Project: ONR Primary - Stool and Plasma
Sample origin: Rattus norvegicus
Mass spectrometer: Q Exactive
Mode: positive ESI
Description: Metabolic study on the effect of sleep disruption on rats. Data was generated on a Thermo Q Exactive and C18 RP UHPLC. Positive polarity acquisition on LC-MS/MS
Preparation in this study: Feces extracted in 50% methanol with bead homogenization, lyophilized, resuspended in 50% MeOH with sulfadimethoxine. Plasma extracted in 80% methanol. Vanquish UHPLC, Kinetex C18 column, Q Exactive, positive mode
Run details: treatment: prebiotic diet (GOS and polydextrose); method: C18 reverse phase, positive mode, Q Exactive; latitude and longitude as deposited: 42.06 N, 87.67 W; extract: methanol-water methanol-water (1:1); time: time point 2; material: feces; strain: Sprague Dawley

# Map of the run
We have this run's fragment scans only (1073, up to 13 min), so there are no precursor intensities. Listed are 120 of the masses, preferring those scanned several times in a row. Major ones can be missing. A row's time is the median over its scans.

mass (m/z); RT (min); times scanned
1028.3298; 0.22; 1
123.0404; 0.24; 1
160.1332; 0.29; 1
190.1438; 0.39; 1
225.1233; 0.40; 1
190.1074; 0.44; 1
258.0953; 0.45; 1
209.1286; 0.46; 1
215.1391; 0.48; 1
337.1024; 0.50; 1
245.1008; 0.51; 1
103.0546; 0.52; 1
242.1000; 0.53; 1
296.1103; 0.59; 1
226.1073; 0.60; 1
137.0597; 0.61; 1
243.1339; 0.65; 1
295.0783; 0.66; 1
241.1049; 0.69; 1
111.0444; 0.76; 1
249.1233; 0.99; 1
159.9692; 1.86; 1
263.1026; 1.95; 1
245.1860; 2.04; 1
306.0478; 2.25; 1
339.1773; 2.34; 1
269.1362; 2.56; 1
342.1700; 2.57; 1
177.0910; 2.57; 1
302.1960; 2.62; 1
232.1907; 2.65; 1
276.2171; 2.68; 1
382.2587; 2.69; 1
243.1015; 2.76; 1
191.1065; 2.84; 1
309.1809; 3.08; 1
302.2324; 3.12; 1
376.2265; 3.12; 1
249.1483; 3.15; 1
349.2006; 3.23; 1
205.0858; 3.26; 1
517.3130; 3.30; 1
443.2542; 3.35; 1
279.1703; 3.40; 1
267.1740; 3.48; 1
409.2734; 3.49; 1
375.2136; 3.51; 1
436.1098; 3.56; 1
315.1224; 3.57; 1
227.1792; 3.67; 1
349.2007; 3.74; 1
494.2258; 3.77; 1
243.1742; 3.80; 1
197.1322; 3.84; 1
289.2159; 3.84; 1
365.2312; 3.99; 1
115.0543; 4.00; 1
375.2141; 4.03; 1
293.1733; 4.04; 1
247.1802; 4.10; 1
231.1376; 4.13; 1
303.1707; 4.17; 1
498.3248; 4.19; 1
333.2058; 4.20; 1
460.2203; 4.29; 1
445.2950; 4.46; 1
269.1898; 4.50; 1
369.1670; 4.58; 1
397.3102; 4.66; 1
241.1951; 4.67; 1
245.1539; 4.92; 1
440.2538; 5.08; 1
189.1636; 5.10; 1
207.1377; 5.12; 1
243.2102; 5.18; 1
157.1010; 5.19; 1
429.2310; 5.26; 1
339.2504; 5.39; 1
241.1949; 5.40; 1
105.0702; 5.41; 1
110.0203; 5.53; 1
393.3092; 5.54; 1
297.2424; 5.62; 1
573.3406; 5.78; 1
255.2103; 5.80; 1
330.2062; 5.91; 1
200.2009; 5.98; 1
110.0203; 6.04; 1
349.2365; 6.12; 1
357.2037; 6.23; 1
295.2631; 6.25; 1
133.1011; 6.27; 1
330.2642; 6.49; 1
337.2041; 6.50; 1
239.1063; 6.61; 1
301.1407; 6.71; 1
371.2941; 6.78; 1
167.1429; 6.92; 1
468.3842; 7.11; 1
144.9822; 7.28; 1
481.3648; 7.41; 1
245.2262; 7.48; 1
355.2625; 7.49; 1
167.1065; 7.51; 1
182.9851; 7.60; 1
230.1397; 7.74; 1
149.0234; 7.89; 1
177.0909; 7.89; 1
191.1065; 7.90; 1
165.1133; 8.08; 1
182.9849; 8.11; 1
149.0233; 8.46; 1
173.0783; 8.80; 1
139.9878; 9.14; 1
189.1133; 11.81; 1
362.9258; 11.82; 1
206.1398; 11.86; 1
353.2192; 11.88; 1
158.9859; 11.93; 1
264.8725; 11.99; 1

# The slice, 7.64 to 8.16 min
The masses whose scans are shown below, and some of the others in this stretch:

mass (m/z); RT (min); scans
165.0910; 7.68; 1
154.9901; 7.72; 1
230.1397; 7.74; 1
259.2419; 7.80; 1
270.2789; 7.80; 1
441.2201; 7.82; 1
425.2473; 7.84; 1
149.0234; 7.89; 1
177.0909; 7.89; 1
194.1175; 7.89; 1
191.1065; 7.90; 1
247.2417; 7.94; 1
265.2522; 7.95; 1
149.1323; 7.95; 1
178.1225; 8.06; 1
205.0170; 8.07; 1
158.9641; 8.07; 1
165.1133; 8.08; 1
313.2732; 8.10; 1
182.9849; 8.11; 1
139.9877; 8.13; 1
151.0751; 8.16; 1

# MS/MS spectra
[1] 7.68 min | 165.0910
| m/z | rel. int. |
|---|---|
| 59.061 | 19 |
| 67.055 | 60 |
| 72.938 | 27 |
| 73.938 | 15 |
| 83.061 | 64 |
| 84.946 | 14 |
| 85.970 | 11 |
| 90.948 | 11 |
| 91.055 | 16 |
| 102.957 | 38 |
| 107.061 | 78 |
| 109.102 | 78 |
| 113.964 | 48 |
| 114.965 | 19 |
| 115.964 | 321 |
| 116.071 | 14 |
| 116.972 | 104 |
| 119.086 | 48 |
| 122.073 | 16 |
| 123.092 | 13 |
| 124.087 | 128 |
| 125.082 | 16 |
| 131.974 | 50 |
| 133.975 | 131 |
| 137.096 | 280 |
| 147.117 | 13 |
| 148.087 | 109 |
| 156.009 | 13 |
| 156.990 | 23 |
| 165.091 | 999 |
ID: Ion formula probably C10H13O2+.

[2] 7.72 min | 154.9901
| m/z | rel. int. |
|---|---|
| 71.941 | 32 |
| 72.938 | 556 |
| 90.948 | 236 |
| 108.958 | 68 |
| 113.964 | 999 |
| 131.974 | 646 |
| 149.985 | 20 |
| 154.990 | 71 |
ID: Reads as inorganic or metal-containing ion.

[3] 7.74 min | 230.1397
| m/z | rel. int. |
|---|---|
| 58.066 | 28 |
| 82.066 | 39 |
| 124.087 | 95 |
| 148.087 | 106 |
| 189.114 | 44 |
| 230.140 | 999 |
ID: The ion is C12H16N5+.
Peak assignments: 58.066 = C3H8N+; 82.066 = C5H8N+; 124.087 = C6H10N3+; 148.087 = C8H10N3+ (C4H6N2 lost); 189.114 = C10H13N4+ (C2H3N lost); 230.140 = C12H16N5+ (precursor)

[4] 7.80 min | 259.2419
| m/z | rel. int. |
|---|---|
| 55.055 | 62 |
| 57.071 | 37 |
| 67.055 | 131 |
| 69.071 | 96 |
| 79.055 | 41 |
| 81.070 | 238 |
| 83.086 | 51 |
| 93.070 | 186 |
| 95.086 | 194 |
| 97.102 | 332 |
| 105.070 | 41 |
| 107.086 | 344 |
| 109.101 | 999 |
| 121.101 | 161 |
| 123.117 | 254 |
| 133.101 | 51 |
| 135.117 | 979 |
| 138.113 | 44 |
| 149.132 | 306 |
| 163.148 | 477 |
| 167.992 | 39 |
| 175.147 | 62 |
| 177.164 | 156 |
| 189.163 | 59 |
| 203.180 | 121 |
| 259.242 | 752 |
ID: The ion is C19H31+.
Peak assignments: 55.055 = C4H7+; 67.055 = C5H7+; 69.071 = C5H9+; 79.055 = C6H7+; 81.070 = C6H9+; 83.086 = C6H11+; 93.070 = C7H9+; 95.086 = C7H11+; 97.102 = C7H13+; 105.070 = C8H9+; 107.086 = C8H11+; 109.101 = C8H13+; 121.101 = C9H13+; 123.117 = C9H15+; 133.101 = C10H13+; 135.117 = C10H15+; 149.132 = C11H17+; 163.148 = C12H19+ (C7H12 lost); 177.164 = C13H21+ (C6H10 lost); 203.180 = C15H23+ (C4H8 lost); 259.242 = C19H31+ (precursor)

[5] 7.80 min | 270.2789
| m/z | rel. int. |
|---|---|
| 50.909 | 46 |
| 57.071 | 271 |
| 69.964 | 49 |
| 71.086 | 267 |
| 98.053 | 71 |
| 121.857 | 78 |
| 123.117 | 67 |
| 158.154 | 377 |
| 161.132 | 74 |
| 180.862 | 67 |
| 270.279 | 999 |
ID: Likely formula C17H35NO ([M+H]+, ion C17H36NO+).
Chance of each structure for C17H35NO [M+H]+: N,N-bis(2-ethylhexyl)formamide, CCCCC(CC)CN(C=O)CC(CC)CCCC 28%; N,N-dioctylformamide, CCCCCCCCN(C=O)CCCCCCCC 6%; N-octylnonanamide, CCCCCCCCNC(=O)CCCCCCCC 4%; something else 62%
Peak assignments: 57.071 = C4H9+; 71.086 = C5H11+; 123.117 = C9H15+; 158.154 = C9H20NO+; 270.279 = C17H36NO+ (precursor)

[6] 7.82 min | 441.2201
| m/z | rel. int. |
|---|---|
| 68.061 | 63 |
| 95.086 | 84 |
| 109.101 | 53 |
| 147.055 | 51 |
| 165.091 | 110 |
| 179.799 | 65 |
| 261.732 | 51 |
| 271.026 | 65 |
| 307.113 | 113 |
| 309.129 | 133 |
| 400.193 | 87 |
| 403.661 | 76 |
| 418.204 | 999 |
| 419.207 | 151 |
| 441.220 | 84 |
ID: By mass alone: 165.091 C10H13O2+, 109.101 C8H13+, 95.086 C7H11+. Formula: undetermined. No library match.

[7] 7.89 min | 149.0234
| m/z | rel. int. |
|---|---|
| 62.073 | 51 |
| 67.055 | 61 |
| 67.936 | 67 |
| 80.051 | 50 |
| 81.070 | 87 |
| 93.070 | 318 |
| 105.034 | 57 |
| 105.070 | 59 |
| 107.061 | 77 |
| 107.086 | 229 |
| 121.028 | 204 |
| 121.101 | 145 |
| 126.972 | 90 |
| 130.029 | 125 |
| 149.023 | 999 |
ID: Ion formula probably C8H5O3+.

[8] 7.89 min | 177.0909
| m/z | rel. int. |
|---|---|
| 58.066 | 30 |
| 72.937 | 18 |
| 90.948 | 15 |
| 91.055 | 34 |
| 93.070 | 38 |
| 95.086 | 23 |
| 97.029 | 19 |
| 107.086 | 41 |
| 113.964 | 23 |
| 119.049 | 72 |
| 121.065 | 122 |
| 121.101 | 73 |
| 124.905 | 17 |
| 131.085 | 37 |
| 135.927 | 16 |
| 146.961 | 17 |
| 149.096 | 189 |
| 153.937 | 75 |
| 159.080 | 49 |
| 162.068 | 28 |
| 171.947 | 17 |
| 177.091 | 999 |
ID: Likely formula C11H12O2 ([M+H]+, ion C11H13O2+).
Peak assignments: 91.055 = C7H7+ (C4H6O2 lost); 93.070 = C7H9+ (C4H4O2 lost); 95.086 = C7H11+ (C4H2O2 lost); 97.029 = C5H5O2+ (C6H8 lost); 107.086 = C8H11+ (C3H2O2 lost); 119.049 = C8H7O+ (C3H6O lost); 121.065 = C8H9O+ (C3H4O lost); 121.101 = C9H13+ (C2O2 lost); 131.085 = C10H11+ (CH2O2 lost); 149.096 = C10H13O+ (CO lost); 159.080 = C11H11O+ (H2O lost); 162.068 = C10H10O2+•; 177.091 = C11H13O2+ (precursor)

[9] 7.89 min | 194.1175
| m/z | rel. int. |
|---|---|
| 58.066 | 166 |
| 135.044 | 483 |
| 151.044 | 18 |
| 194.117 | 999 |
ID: Likely formula C11H15NO2 ([M+H]+, ion C11H16NO2+).
Chance of each structure for C11H15NO2 [M+H]+: 1,3-Benzodioxolylbutanamine, CCC(N)Cc1ccc2c(c1)OCO2 11%; 3-[[ethyl(methyl)amino]methyl]benzoic acid, CCN(C)Cc1cccc(C(=O)O)c1 6%; CNC(C)Cc1cccc(C(=O)O)c1 (in silico) 5%; something else 78%
Peak assignments: 58.066 = C3H8N+; 135.044 = C8H7O2+ (C3H9N lost); 194.117 = C11H16NO2+ (precursor)

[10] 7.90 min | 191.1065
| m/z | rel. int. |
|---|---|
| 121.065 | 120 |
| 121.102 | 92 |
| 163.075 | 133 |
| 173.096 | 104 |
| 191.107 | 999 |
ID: Likely formula C12H14O2 ([M+H]+, ion C12H15O2+).
Chance of each structure for C12H14O2 [M+H]+: 2-(3-oxohex-1-enyl)cyclohexa-2,4-dien-1-one, CCCC(=O)C=CC1=CC=CCC1=O 21%; 4,6-bis(prop-1-enyl)benzene-1,3-diol, CC=Cc1cc(C=CC)c(O)cc1O 8%; 1-(3-hydroxy-6-methyl-2-prop-2-enylphenyl)ethanone, C=CCc1c(O)ccc(C)c1C(C)=O 4%; something else 67%
Peak assignments: 121.065 = C8H9O+ (C4H6O lost); 121.102 = C9H13+ (C3H2O2 lost); 163.075 = C10H11O2+ (C2H4 lost); 173.096 = C12H13O+ (H2O lost); 191.107 = C12H15O2+ (precursor)

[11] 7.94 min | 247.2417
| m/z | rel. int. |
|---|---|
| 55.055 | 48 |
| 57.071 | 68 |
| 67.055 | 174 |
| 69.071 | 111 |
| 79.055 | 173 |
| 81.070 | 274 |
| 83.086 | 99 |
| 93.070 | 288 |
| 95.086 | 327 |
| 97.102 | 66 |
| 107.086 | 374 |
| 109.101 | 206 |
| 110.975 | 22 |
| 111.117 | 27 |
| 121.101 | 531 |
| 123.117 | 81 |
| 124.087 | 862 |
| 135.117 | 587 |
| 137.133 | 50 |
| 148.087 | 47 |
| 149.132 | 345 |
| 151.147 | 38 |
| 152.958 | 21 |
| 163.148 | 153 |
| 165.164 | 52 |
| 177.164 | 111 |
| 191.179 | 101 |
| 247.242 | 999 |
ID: The ion is C18H31+.
Peak assignments: 55.055 = C4H7+; 57.071 = C4H9+; 67.055 = C5H7+; 69.071 = C5H9+; 79.055 = C6H7+; 81.070 = C6H9+; 83.086 = C6H11+; 93.070 = C7H9+; 95.086 = C7H11+; 97.102 = C7H13+; 107.086 = C8H11+; 109.101 = C8H13+; 121.101 = C9H13+; 123.117 = C9H15+; 135.117 = C10H15+; 137.133 = C10H17+; 149.132 = C11H17+ (C7H14 lost); 163.148 = C12H19+ (C6H12 lost); 165.164 = C12H21+ (C6H10 lost); 177.164 = C13H21+ (C5H10 lost); 191.179 = C14H23+ (C4H8 lost); 247.242 = C18H31+ (precursor)

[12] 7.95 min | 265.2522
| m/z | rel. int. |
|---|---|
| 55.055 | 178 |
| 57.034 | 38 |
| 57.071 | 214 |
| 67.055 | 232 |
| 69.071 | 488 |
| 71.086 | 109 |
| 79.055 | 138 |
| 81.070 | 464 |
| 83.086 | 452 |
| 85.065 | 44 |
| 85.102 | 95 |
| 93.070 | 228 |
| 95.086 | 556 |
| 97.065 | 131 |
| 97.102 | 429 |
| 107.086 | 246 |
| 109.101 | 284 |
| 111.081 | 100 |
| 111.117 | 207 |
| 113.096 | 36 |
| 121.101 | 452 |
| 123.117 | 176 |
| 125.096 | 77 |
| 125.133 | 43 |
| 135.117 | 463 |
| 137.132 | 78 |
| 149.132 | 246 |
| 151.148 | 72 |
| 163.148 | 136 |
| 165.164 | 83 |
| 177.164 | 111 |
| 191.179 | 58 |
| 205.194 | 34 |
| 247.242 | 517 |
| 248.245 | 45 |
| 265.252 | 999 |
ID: C18H34O2, seen as [M+H-H2O]+: FA 18:1. Class: fatty acid.
Peak assignments: 55.055 = C4H7+; 57.034 = C3H5O+; 57.071 = C4H9+; 67.055 = C5H7+; 69.071 = C5H9+; 71.086 = C5H11+; 79.055 = C6H7+; 81.070 = C6H9+; 83.086 = C6H11+; 85.065 = C5H9O+; 85.102 = C6H13+; 93.070 = C7H9+; 95.086 = C7H11+; 97.065 = C6H9O+; 97.102 = C7H13+; 107.086 = C8H11+; 109.101 = C8H13+; 111.081 = C7H11O+; 111.117 = C8H15+; 121.101 = C9H13+; 123.117 = C9H15+; 125.096 = C8H13O+; 125.133 = C9H17+; 135.117 = C10H15+; 137.132 = C10H17+; 149.132 = C11H17+; 151.148 = C11H19+; 163.148 = C12H19+; 165.164 = C12H21+; 177.164 = C13H21+ (C5H12O lost); 191.179 = C14H23+ (C4H10O lost); 247.242 = C18H31+ (H2O lost); 265.252 = C18H33O+ (precursor)

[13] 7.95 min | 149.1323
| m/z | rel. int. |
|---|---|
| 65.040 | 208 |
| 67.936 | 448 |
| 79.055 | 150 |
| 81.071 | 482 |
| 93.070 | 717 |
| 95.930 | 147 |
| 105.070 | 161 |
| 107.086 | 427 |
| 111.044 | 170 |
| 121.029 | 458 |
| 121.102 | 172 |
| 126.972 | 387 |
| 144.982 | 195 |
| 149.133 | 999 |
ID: The ion is C11H17+.
Peak assignments: 65.040 = C5H5+ (C6H12 lost); 79.055 = C6H7+ (C5H10 lost); 81.071 = C6H9+ (C5H8 lost); 93.070 = C7H9+ (C4H8 lost); 105.070 = C8H9+ (C3H8 lost); 107.086 = C8H11+ (C3H6 lost); 121.102 = C9H13+ (C2H4 lost); 149.133 = C11H17+ (precursor)

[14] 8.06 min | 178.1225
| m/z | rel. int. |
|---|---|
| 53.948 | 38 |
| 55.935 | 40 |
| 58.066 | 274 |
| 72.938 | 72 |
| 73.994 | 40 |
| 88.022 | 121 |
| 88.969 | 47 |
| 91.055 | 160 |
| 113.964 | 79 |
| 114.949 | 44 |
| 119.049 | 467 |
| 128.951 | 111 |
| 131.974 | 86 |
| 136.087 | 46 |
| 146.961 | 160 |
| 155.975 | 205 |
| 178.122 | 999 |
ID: The ion is C11H16NO+.
Chance of each structure for C11H16NO [M]+: (2-formylphenyl)methyl-trimethylazanium, C[N+](C)(C)Cc1ccccc1C=O 28%; trimethyl(phenacyl)azanium, C[N+](C)(C)CC(=O)c1ccccc1 17%; (3-formylphenyl)methyl-trimethylazanium, C[N+](C)(C)Cc1cccc(C=O)c1 11%; (4-formylphenyl)methyl-trimethylazanium, C[N+](C)(C)Cc1ccc(C=O)cc1 7%; something else 37%
Peak assignments: 58.066 = C3H8N+; 91.055 = C7H7+ (C4H9NO lost); 119.049 = C8H7O+ (C3H9N lost); 178.122 = C11H16NO+ (precursor)

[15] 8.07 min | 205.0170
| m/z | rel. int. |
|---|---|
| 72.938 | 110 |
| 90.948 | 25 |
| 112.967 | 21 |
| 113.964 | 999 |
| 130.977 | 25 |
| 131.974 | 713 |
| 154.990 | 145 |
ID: Reads as inorganic or metal-containing ion.

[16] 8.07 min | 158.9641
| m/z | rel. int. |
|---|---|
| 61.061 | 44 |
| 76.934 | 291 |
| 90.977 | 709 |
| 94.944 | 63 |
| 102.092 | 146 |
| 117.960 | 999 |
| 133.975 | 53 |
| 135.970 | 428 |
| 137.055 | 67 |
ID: Reads as salt cluster ion.

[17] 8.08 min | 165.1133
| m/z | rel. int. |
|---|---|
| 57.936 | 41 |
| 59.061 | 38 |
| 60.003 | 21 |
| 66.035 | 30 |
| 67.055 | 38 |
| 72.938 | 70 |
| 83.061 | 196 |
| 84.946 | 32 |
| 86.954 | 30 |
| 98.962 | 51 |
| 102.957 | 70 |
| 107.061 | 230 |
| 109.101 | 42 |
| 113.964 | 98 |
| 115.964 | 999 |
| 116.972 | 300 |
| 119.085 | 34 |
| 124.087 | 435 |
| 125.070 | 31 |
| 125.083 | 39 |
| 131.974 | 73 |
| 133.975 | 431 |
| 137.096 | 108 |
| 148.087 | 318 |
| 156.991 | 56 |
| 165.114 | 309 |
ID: Ion formula probably C8H13N4+.

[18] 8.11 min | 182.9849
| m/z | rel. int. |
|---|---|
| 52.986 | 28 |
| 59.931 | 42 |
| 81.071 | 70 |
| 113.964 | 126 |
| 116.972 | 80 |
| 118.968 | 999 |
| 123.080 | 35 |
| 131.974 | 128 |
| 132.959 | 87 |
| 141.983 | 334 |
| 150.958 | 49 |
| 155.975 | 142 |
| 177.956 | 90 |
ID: Reads as inorganic or metal-containing ion.

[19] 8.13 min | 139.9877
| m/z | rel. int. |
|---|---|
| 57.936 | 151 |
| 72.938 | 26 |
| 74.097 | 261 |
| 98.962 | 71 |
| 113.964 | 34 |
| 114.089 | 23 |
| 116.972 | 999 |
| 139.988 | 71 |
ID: Reads as inorganic or metal-containing ion.

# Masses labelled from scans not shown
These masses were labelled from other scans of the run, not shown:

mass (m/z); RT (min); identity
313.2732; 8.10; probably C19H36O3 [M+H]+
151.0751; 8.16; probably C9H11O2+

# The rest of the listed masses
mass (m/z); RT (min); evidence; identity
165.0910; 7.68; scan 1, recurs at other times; tentatively C10H13O2+ (perhaps background, or a peak's tail)
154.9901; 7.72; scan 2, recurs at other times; probably an inorganic or metal-containing ion (perhaps background, or a peak's tail)
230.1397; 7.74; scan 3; C12H16N5+
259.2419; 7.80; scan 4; C19H31+
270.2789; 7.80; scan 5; probably C17H35NO [M+H]+
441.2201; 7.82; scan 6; unassigned
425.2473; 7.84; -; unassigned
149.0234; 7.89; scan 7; tentatively C8H5O3+
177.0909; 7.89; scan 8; probably C11H12O2 [M+H]+
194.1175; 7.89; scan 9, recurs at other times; probably C11H15NO2 [M+H]+ (perhaps background, or a peak's tail)
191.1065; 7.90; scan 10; probably C12H14O2 [M+H]+
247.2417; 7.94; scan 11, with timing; probably [M+H-2H2O]+ of the molecule that gives 265.2522 (putatively FA 18:1)
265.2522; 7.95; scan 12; putatively FA 18:1, C18H34O2 [M+H-H2O]+
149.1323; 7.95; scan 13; C11H17+
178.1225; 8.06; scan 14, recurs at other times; C11H16NO+ (perhaps background, or a peak's tail)
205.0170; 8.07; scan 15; probably an inorganic or metal-containing ion
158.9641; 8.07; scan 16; probably a salt cluster ion
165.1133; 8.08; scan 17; tentatively C8H13N4+
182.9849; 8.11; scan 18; probably an inorganic or metal-containing ion
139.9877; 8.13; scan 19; probably an inorganic or metal-containing ion

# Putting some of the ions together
- At 7.95 min, 2 masses probably come from one molecule, putatively FA 18:1 (C18H34O2): 265.2522 [M+H-H2O]+ and 247.2417 [M+H-2H2O]+.